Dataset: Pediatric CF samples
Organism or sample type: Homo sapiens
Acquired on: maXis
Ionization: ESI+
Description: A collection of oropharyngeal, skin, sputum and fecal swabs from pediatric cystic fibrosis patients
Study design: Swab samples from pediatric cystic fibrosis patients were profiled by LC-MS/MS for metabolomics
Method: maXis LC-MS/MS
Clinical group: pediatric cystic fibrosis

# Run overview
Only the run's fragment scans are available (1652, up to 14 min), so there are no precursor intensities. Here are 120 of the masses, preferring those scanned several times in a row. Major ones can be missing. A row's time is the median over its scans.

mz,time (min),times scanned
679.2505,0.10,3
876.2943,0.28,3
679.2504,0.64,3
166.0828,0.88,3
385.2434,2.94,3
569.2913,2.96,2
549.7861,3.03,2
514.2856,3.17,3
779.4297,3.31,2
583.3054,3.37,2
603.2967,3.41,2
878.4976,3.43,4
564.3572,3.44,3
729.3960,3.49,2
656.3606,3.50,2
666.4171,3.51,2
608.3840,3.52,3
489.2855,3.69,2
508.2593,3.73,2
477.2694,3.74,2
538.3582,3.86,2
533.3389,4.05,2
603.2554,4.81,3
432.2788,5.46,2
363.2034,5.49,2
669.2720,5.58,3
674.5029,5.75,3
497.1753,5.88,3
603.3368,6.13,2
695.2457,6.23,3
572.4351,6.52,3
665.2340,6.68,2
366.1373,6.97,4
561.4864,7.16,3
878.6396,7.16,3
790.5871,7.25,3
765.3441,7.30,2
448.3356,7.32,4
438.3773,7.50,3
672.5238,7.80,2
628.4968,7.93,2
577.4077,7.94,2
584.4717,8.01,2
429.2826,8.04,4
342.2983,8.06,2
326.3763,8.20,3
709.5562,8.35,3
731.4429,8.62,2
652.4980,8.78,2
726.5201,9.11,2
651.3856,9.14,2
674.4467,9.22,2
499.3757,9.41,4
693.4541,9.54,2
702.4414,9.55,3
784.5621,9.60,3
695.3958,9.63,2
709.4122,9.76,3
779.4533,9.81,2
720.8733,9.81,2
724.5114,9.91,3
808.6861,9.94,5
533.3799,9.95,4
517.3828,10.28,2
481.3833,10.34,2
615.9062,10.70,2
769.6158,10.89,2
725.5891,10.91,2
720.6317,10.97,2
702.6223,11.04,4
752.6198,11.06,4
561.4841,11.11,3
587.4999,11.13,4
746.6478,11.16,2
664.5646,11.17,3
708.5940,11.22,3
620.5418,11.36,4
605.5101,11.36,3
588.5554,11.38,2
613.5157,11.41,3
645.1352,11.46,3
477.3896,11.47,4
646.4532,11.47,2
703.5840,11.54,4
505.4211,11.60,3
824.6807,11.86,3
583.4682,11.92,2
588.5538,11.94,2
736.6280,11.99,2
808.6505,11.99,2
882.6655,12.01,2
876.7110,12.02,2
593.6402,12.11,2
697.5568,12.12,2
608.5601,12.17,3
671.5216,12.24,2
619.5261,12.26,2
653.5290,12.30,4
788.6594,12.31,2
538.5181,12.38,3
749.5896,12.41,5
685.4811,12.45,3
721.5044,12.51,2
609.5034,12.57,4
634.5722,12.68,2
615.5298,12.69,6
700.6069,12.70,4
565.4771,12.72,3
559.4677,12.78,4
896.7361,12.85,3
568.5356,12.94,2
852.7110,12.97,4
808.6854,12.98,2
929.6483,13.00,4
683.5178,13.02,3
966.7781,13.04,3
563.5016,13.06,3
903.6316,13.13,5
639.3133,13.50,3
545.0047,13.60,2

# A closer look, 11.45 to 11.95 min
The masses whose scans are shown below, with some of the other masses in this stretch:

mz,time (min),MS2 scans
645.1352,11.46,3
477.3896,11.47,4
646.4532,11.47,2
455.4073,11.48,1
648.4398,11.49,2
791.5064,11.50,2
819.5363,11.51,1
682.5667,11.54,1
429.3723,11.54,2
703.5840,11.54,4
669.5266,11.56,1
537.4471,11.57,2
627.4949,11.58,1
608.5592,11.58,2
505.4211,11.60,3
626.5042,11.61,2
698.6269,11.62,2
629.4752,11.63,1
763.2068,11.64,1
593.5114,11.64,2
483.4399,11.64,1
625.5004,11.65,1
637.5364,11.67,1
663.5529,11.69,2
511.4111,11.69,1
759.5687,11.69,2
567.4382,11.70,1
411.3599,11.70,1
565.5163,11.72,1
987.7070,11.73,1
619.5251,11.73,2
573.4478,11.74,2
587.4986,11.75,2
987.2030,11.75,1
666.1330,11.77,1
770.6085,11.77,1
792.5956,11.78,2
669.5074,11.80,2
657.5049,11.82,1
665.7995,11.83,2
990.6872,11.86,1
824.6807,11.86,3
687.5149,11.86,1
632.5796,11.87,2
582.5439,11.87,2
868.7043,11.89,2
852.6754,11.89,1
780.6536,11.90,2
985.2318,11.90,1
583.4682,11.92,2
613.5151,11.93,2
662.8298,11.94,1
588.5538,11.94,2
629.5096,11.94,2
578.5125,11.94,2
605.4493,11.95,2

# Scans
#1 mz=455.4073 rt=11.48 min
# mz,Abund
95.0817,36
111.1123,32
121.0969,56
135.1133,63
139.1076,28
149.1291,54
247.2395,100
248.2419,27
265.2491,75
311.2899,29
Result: By mass alone: 121.0969 C4H13N2O2+.

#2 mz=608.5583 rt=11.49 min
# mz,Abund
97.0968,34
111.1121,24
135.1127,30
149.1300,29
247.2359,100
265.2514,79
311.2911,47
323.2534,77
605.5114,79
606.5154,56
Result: Best ion formula, uncertain: C38H74NO4+. Some main peaks are unassigned, so the spectrum may be mixed.

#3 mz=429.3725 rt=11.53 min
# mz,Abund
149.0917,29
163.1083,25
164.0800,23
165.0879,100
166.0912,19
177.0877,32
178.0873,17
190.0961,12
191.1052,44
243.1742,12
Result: Best ion formula, uncertain: C29H49O2+. Some main peaks are unassigned, so the spectrum may be mixed.

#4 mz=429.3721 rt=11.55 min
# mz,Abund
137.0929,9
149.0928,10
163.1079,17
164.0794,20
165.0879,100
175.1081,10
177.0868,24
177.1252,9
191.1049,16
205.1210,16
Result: Ion formula C29H49O2+; adduct and structure open. A better scan would help confirm this. Some main peaks are unassigned, so the spectrum may be mixed.

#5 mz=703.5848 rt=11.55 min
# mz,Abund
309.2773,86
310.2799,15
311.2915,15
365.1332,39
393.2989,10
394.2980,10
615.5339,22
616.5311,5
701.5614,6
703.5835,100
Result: Best ion formula, uncertain: C42H80NaO6+. Another ion of the same compound would help confirm this.
Peaks:
  309.2773: C20H37O2+
  393.2989: C24H41O4+
  615.5339: C40H71O4+
  703.5835: precursor

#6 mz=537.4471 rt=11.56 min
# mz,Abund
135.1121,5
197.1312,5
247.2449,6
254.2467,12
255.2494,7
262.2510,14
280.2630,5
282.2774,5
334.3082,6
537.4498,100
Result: Best ion formula, uncertain: C31H62NaO5+. Another ion of the same compound would help confirm this.

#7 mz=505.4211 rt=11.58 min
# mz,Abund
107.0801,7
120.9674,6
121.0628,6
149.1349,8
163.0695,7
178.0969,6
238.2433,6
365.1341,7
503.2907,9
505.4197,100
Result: Ion formula C30H58NaO4+; adduct and structure open. Another ion of the same compound would help confirm this.

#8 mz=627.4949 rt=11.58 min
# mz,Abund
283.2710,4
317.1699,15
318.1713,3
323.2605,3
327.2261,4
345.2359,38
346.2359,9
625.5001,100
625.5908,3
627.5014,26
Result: Ion formula C38H68NaO5+; adduct and structure open. Another ion of the same compound would help confirm this. Some main peaks are unassigned, so the spectrum may be mixed.

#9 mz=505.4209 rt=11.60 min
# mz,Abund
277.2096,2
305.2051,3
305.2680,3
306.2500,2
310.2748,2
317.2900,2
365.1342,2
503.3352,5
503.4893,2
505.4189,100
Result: Best ion formula, uncertain: C30H58NaO4+. Another ion of the same compound would help confirm this.

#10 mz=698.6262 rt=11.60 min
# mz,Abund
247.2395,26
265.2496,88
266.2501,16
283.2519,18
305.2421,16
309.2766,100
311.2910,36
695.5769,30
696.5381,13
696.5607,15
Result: Best ion formula, uncertain: C42H84NO6+. A better scan would help confirm this. Some main peaks are unassigned, so the spectrum may be mixed.

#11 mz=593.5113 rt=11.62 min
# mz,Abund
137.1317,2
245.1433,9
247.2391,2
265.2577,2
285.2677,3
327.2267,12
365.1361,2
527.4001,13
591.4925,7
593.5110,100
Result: Best ion formula, uncertain: C35H70NaO5+. Another ion of the same compound would help confirm this.

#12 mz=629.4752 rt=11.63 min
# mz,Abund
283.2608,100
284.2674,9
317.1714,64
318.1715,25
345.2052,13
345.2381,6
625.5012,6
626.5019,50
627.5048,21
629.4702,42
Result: Best ion formula, uncertain: C39H65O6+. A better scan would help confirm this. Some main peaks are unassigned, so the spectrum may be mixed.

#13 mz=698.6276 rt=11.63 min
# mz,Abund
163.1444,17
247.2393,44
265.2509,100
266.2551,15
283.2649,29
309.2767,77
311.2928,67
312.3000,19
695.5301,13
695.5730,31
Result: Best ion formula, uncertain: C42H84NO6+.
Peaks:
  265.2509: C18H33O+
  309.2767: C20H37O2+
  311.2928: C20H39O2+

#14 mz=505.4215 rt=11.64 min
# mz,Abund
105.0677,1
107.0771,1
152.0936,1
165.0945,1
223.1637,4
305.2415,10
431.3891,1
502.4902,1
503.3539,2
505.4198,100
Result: Best ion formula, uncertain: C30H58NaO4+.

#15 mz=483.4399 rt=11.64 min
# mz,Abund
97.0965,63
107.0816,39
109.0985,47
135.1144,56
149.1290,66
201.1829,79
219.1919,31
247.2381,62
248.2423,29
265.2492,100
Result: C30H59O4+; most likely C30H58O4 as [M+H]+. No structure assigned. Some main peaks are unassigned, so the spectrum may be mixed.

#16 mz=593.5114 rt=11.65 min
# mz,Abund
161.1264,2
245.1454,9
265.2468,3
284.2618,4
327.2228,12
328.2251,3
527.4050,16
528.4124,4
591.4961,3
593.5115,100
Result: Best ion formula, uncertain: C35H70NaO5+. Another ion of the same compound would help confirm this.

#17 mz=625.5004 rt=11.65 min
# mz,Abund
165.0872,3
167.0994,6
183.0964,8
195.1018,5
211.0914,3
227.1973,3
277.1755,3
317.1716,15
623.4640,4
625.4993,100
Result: Best ion formula, uncertain: C35H70NaO7+. Another ion of the same compound would help confirm this.

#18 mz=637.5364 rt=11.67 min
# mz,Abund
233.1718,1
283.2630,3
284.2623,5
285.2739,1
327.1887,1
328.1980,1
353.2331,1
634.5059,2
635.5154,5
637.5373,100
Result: Ion formula C37H74NaO6+; adduct and structure open. Another ion of the same compound would help confirm this.

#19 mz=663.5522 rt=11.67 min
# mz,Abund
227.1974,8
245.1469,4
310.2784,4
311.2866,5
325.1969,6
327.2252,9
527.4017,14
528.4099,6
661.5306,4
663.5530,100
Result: Best ion formula, uncertain: C41H75O6+. A better scan would help confirm this.

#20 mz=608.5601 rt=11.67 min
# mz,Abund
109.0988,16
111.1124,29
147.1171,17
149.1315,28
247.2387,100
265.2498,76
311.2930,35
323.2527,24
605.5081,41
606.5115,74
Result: C38H74NO4+; most likely C38H70O4 as [M+NH4]+. No structure assigned. Some main peaks are unassigned, so the spectrum may be mixed.

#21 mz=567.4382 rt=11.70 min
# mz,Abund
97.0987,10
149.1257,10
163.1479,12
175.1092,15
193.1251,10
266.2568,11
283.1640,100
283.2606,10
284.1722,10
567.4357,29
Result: Best ion formula, uncertain: C37H59O4+. A better scan would help confirm this. Some main peaks are unassigned, so the spectrum may be mixed.

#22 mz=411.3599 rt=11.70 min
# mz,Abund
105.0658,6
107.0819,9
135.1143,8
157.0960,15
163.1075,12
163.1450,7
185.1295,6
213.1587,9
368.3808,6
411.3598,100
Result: Best ion formula, uncertain: C29H47O+.

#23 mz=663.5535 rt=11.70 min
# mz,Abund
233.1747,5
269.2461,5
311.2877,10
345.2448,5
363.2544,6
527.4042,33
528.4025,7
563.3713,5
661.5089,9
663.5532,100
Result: Best ion formula, uncertain: C41H75O6+. A better scan would help confirm this.

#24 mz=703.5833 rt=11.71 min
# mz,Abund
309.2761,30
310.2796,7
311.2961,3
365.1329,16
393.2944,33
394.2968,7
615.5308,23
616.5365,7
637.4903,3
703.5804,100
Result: Best ion formula, uncertain: C42H80NaO6+.
Peaks:
  309.2761: C18H38NaO2+
  393.2944: C22H42NaO4+
  703.5804: precursor

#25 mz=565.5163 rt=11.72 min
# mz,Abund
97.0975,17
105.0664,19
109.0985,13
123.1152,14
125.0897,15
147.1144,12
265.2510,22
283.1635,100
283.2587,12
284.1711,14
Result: Best ion formula, uncertain: C36H69O4+. Some main peaks are unassigned, so the spectrum may be mixed.

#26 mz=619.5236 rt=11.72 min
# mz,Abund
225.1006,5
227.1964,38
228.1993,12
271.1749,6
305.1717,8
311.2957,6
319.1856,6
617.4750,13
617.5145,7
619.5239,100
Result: Best ion formula, uncertain: C37H72NaO5+. Another ion of the same compound would help confirm this.

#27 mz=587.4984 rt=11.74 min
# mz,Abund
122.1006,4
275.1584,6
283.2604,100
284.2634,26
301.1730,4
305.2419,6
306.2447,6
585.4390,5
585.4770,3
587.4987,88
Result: Best ion formula, uncertain: C36H68NaO4+.

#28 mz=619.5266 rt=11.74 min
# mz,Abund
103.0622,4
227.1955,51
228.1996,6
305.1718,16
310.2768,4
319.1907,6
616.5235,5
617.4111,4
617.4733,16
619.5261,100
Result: Best ion formula, uncertain: C39H71O5+. A better scan would help confirm this.

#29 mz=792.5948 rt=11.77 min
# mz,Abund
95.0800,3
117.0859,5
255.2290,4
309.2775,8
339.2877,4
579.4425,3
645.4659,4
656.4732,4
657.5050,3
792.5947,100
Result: Likely the lipid HexCer 38:2;O3 (C44H83NO9, [M+Na]+). Another ion of the same compound would help confirm this.
Peaks:
  309.2775: C20H37O2+
  579.4425: C31H63O9+
  645.4659: C37H66NaO7+
  656.4732: C36H66NO9+
  792.5947: precursor

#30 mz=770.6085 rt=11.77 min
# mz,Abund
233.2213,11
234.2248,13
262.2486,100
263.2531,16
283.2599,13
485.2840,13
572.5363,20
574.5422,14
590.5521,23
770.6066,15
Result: Best ion formula, uncertain: C44H84NO9+. Some main peaks are unassigned, so the spectrum may be mixed.

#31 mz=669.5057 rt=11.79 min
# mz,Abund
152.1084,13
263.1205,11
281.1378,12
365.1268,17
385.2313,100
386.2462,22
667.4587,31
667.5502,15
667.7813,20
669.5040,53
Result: Best ion formula, uncertain: C42H69O6+. A better scan would help confirm this. Some main peaks are unassigned, so the spectrum may be mixed.

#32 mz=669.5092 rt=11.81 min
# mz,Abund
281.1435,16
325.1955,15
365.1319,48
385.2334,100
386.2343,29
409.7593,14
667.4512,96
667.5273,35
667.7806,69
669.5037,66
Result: Best ion formula, uncertain: C42H69O6+. A better scan would help confirm this. Some main peaks are unassigned, so the spectrum may be mixed.

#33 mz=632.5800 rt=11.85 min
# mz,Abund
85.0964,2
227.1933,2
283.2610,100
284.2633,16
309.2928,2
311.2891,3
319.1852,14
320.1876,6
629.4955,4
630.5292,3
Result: Tentatively CCCCCCCCCCCCCCCC(=O)OCCOCCOCCOCCOCCCCCCCCCCCCC or a related isomer (C37H74O6, [M+NH4]+).
Possible structures for C37H74O6 [M+NH4]+ (probability):
  CCCCCCCCCCCCCCCC(=O)OCCOCCOCCOCCOCCCCCCCCCCCCC (39%)
  other (61%)
Peaks:
  283.2610: C18H35O2+

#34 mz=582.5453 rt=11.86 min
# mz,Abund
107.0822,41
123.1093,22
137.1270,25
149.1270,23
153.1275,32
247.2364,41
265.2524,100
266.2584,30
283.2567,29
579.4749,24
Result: Best ion formula, uncertain: C36H72NO4+.

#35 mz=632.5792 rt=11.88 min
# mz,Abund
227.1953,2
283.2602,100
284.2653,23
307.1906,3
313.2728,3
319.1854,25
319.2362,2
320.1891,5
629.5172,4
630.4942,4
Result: Ion formula C37H78NO6+; adduct and structure open. A better scan would help confirm this. Some main peaks are unassigned, so the spectrum may be mixed.

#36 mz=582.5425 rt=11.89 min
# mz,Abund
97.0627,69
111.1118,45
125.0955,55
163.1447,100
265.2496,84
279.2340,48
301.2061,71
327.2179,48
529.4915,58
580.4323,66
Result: Best ion formula, uncertain: C36H72NO4+.

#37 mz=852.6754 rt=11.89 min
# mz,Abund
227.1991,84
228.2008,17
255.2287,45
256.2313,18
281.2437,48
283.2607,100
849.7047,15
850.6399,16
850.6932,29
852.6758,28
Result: Ion formula C46H94NO12+; adduct and structure open. A better scan would help confirm this.

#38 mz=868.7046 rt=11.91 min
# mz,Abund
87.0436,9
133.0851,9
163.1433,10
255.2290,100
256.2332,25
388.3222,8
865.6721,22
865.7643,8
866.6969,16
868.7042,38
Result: By mass alone: 163.1433 C7H19N2O2+, 87.0436 C4H7O2+.

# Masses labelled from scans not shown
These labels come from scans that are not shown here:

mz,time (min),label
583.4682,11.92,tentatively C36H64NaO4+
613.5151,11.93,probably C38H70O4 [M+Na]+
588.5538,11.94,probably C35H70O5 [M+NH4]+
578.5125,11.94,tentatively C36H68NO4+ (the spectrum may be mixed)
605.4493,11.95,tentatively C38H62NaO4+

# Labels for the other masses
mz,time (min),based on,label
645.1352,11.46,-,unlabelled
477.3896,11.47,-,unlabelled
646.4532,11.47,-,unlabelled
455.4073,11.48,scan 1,unlabelled
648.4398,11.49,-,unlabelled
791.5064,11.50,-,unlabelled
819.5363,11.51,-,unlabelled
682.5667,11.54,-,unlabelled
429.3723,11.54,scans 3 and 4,tentatively C29H49O2+ (the spectrum may be mixed)
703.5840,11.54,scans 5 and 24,tentatively C42H80NaO6+
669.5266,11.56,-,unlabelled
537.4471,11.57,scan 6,tentatively C31H62NaO5+
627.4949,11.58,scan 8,probably C38H68NaO5+ (the spectrum may be mixed)
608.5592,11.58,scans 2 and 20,probably C38H70O4 [M+NH4]+ (the spectrum may be mixed)
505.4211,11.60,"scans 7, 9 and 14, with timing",probably [M+Na]+ of the molecule that gives 483.4399 (C30H58O4)
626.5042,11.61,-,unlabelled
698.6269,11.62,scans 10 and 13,tentatively C42H84NO6+ (the spectrum may be mixed)
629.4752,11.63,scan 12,tentatively C39H65O6+ (the spectrum may be mixed)
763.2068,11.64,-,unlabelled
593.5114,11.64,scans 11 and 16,tentatively C35H70NaO5+
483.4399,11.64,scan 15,probably C30H58O4 [M+H]+ (the spectrum may be mixed)
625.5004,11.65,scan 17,tentatively C35H70NaO7+
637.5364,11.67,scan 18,probably C37H74NaO6+
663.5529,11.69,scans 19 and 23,tentatively C41H75O6+
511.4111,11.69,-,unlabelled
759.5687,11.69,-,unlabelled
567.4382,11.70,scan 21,tentatively C37H59O4+ (the spectrum may be mixed)
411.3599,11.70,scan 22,tentatively C29H47O+
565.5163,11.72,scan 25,tentatively C36H69O4+ (the spectrum may be mixed)
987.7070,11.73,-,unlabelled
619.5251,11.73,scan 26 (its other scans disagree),tentatively C37H72NaO5+
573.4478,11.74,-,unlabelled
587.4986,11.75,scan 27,tentatively C36H68NaO4+
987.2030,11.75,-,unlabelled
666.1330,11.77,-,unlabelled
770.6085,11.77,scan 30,tentatively C44H84NO9+ (the spectrum may be mixed)
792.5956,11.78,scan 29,"likely HexCer 38:2;O3, C44H83NO9 [M+Na]+"
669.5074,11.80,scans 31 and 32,tentatively C42H69O6+ (the spectrum may be mixed)
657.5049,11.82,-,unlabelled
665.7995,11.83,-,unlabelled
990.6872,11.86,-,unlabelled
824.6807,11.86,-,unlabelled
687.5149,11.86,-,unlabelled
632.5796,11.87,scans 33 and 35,"tentatively CCCCCCCCCCCCCCCC(=O)OCCOCCOCCOCCOCCCCCCCCCCCCC or an isomer, C37H74O6 [M+NH4]+, usually a lab contaminant"
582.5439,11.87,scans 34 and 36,tentatively C36H72NO4+
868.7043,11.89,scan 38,unlabelled
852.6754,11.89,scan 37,probably C46H94NO12+
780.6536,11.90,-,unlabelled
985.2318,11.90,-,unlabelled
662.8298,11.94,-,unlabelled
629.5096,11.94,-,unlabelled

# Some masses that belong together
- At 11.64 min, 2 masses probably come from one molecule, C30H58O4: 483.4399 [M+H]+ and 505.4211 [M+Na]+.